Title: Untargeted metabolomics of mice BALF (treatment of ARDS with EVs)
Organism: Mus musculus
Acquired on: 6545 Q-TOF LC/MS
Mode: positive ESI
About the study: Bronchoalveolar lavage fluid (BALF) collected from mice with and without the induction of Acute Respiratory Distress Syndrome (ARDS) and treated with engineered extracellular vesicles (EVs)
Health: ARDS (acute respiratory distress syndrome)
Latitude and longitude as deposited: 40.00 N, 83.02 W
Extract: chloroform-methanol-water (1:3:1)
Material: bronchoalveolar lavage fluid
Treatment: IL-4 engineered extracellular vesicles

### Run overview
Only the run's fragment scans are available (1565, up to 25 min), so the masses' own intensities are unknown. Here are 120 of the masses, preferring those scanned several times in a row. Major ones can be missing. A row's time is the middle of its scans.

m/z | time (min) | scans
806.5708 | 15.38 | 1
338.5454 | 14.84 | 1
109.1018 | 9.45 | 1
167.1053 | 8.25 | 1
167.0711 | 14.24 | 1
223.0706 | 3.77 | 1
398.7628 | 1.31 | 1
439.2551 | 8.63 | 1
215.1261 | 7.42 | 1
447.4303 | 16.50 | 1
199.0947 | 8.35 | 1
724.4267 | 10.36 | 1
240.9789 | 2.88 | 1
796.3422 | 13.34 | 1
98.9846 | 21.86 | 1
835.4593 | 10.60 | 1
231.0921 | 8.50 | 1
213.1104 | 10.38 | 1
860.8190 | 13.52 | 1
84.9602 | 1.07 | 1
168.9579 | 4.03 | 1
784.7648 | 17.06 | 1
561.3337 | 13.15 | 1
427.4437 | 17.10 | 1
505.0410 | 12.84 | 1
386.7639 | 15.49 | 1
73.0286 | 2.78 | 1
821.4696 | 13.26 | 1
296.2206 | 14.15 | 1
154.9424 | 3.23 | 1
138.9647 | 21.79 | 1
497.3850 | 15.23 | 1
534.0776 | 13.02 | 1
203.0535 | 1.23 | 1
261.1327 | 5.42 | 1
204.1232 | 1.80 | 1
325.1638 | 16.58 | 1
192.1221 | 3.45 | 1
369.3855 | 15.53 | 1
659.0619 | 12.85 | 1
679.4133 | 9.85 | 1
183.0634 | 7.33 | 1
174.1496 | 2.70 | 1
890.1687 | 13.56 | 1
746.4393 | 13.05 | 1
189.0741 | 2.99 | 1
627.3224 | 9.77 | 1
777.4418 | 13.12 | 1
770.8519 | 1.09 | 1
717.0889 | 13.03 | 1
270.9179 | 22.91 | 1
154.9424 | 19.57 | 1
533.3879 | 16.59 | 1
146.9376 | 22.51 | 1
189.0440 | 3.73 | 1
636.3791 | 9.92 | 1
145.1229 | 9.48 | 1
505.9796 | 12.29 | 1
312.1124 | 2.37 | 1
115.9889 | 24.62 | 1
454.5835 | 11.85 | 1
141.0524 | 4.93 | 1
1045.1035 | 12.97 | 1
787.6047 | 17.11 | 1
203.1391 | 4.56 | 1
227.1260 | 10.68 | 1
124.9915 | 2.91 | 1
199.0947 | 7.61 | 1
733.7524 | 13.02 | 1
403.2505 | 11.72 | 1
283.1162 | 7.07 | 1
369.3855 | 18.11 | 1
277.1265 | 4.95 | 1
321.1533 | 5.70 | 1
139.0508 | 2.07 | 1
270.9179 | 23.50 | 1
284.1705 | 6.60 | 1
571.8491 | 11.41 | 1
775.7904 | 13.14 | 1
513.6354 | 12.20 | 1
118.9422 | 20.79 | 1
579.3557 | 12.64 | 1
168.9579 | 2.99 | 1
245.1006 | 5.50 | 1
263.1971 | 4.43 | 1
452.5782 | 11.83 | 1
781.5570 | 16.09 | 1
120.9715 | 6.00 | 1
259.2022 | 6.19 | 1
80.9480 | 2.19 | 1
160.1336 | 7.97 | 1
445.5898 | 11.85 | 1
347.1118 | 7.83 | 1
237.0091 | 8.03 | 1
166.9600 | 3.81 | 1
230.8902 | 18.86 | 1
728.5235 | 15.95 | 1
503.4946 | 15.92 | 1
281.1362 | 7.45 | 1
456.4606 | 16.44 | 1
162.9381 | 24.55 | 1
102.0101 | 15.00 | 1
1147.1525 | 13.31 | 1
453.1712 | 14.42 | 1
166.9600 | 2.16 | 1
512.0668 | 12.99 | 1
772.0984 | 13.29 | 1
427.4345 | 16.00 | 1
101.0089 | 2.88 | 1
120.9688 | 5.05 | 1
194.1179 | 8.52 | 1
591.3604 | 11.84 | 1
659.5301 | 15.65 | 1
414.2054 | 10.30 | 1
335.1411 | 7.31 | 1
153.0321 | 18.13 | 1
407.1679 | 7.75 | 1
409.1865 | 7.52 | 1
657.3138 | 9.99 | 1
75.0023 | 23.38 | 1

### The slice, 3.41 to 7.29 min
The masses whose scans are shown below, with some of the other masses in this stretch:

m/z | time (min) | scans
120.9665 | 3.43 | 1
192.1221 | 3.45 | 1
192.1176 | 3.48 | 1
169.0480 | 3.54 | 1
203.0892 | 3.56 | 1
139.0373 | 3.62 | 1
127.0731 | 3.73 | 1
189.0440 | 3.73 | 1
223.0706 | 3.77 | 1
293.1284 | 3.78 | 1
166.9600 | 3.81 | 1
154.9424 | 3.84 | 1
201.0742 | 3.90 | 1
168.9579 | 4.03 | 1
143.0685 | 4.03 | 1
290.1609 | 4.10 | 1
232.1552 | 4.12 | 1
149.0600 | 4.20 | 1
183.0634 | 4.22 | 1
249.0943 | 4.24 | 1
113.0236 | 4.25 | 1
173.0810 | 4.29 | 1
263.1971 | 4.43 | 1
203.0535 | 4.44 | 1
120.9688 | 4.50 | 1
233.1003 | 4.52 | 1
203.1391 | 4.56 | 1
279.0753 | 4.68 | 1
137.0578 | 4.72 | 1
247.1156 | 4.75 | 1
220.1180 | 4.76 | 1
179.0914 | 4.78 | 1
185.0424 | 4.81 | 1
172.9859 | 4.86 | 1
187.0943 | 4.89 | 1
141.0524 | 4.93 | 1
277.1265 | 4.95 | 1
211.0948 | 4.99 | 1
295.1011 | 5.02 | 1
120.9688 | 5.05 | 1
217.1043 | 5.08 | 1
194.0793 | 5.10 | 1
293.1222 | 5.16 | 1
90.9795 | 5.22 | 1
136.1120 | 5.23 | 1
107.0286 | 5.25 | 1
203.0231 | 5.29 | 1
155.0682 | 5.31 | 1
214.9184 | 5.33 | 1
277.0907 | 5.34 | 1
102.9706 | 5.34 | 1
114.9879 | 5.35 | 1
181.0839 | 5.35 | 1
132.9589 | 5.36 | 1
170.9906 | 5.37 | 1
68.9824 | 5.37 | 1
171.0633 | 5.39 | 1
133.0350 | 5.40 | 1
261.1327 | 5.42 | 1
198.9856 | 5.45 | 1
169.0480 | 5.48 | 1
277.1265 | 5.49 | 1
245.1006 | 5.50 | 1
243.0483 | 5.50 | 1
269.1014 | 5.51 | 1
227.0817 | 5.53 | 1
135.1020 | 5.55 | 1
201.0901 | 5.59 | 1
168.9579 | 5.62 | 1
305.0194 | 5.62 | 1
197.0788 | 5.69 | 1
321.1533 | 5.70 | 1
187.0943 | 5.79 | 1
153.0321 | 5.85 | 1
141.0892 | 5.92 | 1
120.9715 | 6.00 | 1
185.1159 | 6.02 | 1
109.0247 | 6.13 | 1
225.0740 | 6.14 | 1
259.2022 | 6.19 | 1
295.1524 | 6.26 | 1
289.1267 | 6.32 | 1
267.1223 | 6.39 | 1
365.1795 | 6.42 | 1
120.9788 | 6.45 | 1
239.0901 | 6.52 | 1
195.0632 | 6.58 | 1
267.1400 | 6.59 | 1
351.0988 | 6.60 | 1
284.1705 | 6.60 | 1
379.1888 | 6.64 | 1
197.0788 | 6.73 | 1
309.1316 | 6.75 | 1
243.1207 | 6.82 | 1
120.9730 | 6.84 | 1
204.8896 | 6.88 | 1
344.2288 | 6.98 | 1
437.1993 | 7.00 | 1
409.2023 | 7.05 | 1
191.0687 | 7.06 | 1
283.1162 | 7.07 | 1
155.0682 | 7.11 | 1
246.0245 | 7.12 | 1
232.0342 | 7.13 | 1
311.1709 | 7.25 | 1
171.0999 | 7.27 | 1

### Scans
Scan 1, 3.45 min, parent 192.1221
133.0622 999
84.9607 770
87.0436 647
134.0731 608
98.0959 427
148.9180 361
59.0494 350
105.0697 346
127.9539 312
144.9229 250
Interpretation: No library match. No confident formula.

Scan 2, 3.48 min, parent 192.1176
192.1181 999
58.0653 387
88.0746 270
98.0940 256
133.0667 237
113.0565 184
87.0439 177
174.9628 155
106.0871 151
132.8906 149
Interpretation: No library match. No confident formula.

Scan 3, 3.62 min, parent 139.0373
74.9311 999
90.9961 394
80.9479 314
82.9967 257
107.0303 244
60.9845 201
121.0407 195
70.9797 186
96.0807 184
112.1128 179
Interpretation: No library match. No confident formula.

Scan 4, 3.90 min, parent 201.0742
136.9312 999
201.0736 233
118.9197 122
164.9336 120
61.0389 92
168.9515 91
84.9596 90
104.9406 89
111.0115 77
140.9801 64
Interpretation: Likely inorganic or metal-containing ion. Confidence 0.80.

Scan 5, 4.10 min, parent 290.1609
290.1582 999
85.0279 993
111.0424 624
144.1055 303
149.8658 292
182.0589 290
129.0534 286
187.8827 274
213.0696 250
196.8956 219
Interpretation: Level 3: CAR 6:1;O2 | C13H23NO6 | [M+H]+.
Peak formulas, by exact mass:
- 85.0279 C4H5O2+
- 290.1582 C13H24NO6+ (precursor)

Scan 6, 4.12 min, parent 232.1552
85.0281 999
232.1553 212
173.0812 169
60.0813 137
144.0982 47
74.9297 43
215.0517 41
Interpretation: acylcarnitine; CAR 4:0; C11H21NO4; [M+H]+.
Peak formulas, by exact mass:
- 60.0813 C3H10N+
- 85.0281 C4H5O2+
- 173.0812 C8H13O4+ (loss of C3H9N)
- 232.1553 C11H22NO4+ (precursor)

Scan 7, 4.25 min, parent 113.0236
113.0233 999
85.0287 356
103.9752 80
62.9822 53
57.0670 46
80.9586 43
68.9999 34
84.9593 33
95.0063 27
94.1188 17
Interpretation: Likely formula C5H4O3 ([M+H]+, ion C5H5O3+). Confidence 0.91.
Peak formulas, by exact mass:
- 85.0287 C4H5O2+ (loss of CO)
- 113.0233 C5H5O3+ (precursor)

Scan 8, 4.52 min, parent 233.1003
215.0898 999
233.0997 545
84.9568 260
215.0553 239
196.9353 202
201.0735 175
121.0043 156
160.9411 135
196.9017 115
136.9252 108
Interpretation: Ion formula probably C8H18NaO6+.

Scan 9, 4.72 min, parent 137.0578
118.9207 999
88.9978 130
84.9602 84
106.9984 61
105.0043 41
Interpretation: Composition C6H10NaO2+; not identified further. Another ion of the same compound would help confirm this. Much of the strong signal is not assigned to this ion.

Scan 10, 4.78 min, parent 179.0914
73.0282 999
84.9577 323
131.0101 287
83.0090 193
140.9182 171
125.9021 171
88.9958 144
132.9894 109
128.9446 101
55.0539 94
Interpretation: Ion formula probably C7H15O5+. Much of the strong signal is not assigned to this ion.

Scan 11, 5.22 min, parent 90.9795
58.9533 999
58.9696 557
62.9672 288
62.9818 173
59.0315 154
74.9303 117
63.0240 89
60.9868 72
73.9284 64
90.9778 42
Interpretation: Likely inorganic or metal-containing ion. Confidence 0.80.

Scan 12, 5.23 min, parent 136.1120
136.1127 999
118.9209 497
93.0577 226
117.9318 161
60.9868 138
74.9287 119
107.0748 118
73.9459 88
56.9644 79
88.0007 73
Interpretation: Ion formula probably C9H14N+.

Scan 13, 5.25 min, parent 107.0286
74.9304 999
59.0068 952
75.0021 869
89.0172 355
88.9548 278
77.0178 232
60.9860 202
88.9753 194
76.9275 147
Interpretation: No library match. No confident formula. Losses from the precursor: H2O to 89.0172, CH2O to 77.0178, CH4O to 75.0021, C2H6O to 60.9860.

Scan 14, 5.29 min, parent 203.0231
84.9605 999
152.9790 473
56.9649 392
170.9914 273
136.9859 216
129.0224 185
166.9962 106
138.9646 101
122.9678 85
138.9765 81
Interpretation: Likely inorganic or metal-containing ion. Confidence 0.80.

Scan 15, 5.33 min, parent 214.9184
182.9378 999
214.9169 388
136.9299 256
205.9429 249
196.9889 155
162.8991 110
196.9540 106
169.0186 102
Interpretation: Likely inorganic or metal-containing ion. Confidence 0.80.

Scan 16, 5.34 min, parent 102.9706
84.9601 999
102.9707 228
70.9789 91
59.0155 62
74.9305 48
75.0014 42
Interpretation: Likely inorganic or metal-containing ion. Confidence 0.80.

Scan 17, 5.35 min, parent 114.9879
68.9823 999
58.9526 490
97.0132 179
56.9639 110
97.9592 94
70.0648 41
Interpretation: Likely inorganic or metal-containing ion. Confidence 0.80.

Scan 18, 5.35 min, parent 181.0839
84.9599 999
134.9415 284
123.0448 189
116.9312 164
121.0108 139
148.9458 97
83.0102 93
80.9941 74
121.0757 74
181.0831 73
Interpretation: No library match. No confident formula.

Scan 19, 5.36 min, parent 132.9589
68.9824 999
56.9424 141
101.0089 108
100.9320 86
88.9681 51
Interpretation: Likely inorganic or metal-containing ion. Confidence 0.80.

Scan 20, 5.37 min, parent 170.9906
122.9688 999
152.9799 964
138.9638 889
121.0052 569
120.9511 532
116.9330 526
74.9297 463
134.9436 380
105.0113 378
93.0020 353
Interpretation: Likely inorganic or metal-containing ion. Confidence 0.80.

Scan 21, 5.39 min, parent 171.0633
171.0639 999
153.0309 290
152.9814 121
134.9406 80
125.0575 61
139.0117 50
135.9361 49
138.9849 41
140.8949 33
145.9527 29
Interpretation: Likely inorganic or metal-containing ion. A better scan would help confirm this. Confidence 0.78.

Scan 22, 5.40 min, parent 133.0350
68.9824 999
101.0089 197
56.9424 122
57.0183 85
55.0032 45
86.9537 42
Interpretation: Reads as magnesium adduct ion (MgC3H9O4+). Confidence 0.74.

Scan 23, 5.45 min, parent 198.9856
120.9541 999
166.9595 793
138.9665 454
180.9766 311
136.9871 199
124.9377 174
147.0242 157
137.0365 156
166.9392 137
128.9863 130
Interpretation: Likely inorganic or metal-containing ion. Confidence 0.65.

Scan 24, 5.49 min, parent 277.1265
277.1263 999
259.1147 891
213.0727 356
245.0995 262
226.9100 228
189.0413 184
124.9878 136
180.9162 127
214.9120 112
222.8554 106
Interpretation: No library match. Tentative formulas, best first: C16H21O2S+, score 0.23. Losses from the precursor: H2O to 259.1147, CH4O to 245.0995.

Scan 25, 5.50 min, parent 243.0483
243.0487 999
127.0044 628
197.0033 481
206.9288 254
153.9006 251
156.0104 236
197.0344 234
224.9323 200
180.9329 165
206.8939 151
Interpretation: Composition C8H12NaO7+; not identified further. Another ion of the same compound would help confirm this. Much of the strong signal is not assigned to this ion.

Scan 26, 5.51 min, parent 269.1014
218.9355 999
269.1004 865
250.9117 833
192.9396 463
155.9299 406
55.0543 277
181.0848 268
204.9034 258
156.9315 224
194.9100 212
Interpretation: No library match. No confident formula.

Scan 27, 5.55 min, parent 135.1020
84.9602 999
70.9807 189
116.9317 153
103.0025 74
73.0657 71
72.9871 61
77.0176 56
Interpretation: Ion formula probably C6H15O3+. Much of the strong signal is not assigned to this ion.

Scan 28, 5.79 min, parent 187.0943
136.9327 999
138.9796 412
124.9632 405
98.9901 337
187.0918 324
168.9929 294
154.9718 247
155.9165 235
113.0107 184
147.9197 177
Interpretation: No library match. No confident formula.

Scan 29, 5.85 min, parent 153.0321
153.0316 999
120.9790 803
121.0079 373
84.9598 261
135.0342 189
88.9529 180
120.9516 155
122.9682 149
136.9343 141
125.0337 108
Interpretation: Likely inorganic or metal-containing ion. Confidence 0.65.

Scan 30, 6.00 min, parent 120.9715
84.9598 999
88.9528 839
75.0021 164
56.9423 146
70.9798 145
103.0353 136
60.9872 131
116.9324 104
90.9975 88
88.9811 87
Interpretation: Likely inorganic or metal-containing ion. Confidence 0.80.

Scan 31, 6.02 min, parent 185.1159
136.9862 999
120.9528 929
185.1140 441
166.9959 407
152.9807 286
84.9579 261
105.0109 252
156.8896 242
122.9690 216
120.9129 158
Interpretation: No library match. No confident formula.

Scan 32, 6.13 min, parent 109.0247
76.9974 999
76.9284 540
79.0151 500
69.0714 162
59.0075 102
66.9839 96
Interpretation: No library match. No confident formula. Losses from the precursor: CH2O to 79.0151, CH4O to 76.9974.

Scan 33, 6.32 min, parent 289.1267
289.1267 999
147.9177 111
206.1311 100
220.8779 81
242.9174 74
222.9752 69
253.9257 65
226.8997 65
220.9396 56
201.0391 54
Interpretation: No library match. No confident formula.

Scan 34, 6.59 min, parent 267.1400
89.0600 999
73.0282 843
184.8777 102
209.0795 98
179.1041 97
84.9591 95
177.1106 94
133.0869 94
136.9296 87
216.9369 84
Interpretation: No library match. Tentative formulas, best first: C18H19O2+, score 0.10.

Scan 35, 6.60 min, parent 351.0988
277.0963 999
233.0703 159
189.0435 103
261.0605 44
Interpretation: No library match. Tentative formulas, best first: C19H15N2O5+, score 0.47.

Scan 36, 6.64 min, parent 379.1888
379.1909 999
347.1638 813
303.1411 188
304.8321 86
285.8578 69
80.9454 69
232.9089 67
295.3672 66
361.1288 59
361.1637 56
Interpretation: Ion formula probably C22H28NaO4+. Confidence 0.56.
Peak formulas, by exact mass:
- 347.1638 C21H24NaO3+ (loss of CH4O)
- 379.1909 C22H28NaO4+ (precursor)

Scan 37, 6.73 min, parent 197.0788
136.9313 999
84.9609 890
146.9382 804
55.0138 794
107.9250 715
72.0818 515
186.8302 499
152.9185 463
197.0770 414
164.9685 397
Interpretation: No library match. No confident formula.

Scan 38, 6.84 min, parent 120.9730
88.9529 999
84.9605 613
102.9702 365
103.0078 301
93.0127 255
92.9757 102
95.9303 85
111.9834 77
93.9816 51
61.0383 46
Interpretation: Likely inorganic or metal-containing ion. Confidence 0.80.

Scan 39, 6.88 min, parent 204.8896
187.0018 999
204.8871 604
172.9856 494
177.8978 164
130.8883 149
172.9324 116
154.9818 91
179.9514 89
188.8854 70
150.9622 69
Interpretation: Likely inorganic or metal-containing ion. Confidence 0.65.

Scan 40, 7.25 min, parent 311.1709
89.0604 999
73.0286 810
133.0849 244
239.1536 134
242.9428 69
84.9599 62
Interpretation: Composition C13H27O8+; not identified further. Another ion of the same compound would help confirm this. Confidence 0.95.
Peak formulas, by exact mass:
- 73.0286 C3H5O2+
- 89.0604 C4H9O2+

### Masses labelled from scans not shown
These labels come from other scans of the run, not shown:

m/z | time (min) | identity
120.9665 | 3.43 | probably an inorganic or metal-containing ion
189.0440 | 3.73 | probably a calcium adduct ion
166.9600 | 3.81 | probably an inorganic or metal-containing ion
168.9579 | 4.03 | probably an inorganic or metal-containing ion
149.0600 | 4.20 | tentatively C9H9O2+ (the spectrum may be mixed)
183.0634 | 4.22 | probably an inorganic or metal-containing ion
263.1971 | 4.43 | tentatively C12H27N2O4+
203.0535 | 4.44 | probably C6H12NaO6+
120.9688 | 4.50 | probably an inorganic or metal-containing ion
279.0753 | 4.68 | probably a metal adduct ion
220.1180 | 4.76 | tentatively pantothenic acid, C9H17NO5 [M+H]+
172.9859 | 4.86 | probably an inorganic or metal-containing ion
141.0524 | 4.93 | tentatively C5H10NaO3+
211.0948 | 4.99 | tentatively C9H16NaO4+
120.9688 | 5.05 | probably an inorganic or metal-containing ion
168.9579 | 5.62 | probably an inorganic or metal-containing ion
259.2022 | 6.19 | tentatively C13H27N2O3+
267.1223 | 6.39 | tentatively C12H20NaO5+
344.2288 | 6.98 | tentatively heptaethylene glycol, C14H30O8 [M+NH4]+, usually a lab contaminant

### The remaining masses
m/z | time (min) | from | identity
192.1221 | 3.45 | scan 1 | no label
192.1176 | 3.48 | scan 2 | no label
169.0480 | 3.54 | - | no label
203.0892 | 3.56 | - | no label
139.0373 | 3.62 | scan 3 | no label
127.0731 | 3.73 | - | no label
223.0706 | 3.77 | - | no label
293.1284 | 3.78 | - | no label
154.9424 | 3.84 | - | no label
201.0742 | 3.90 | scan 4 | probably an inorganic or metal-containing ion
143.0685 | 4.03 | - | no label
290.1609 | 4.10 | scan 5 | CAR 6:1;O2, C13H23NO6 [M+H]+
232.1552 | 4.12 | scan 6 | CAR 4:0, C11H21NO4 [M+H]+
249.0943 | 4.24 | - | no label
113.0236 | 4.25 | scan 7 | probably C5H4O3 [M+H]+
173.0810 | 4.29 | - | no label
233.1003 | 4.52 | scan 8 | tentatively C8H18NaO6+
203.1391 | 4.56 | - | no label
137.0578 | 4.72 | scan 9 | probably C6H10NaO2+ (the spectrum may be mixed)
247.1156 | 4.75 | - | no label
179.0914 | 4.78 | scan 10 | tentatively C7H15O5+ (the spectrum may be mixed)
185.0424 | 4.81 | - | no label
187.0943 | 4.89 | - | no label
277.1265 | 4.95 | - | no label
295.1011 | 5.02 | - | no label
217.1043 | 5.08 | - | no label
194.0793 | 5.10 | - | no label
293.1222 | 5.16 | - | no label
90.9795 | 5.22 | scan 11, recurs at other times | probably an inorganic or metal-containing ion (perhaps background, or a peak's tail)
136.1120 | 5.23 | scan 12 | tentatively C9H14N+
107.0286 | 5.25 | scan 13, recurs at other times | no label (perhaps background, or a peak's tail)
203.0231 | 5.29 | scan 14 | probably an inorganic or metal-containing ion
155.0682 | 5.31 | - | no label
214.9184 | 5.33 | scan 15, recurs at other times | probably an inorganic or metal-containing ion (perhaps background, or a peak's tail)
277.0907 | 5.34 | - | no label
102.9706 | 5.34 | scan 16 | probably an inorganic or metal-containing ion
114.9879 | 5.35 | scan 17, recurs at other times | probably an inorganic or metal-containing ion (perhaps background, or a peak's tail)
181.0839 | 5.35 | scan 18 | no label
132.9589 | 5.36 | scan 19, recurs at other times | probably an inorganic or metal-containing ion (perhaps background, or a peak's tail)
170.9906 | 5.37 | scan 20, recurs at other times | probably an inorganic or metal-containing ion (perhaps background, or a peak's tail)
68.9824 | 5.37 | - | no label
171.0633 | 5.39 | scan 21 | probably an inorganic or metal-containing ion
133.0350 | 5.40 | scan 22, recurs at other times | probably a magnesium adduct ion (perhaps background, or a peak's tail)
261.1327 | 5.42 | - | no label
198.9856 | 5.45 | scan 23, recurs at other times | probably an inorganic or metal-containing ion (perhaps background, or a peak's tail)
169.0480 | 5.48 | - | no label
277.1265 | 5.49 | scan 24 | no label
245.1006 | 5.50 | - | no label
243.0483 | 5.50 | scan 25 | probably C8H12NaO7+ (the spectrum may be mixed)
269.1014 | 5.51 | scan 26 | no label
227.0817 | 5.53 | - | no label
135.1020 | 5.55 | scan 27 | tentatively C6H15O3+ (the spectrum may be mixed)
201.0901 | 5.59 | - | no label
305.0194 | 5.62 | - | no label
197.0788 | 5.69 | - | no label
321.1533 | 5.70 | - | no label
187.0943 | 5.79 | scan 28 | no label
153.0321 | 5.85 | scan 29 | probably an inorganic or metal-containing ion
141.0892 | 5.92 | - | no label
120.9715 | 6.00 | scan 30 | probably an inorganic or metal-containing ion
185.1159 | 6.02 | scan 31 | no label
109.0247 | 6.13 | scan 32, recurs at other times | no label (perhaps background, or a peak's tail)
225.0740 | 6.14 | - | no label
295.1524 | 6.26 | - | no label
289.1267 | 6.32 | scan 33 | no label
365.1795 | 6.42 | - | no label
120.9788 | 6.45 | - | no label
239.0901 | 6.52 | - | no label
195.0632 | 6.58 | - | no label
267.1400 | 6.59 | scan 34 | no label
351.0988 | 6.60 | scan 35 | no label
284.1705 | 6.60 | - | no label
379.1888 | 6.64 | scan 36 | tentatively C22H28NaO4+
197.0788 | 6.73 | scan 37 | no label
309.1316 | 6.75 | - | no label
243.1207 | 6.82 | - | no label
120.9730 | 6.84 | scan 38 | probably an inorganic or metal-containing ion
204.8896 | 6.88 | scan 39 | probably an inorganic or metal-containing ion
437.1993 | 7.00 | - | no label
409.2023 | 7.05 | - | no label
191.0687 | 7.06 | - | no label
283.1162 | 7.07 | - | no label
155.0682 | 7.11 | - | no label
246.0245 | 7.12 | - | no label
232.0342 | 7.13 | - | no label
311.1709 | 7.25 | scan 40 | probably C13H27O8+
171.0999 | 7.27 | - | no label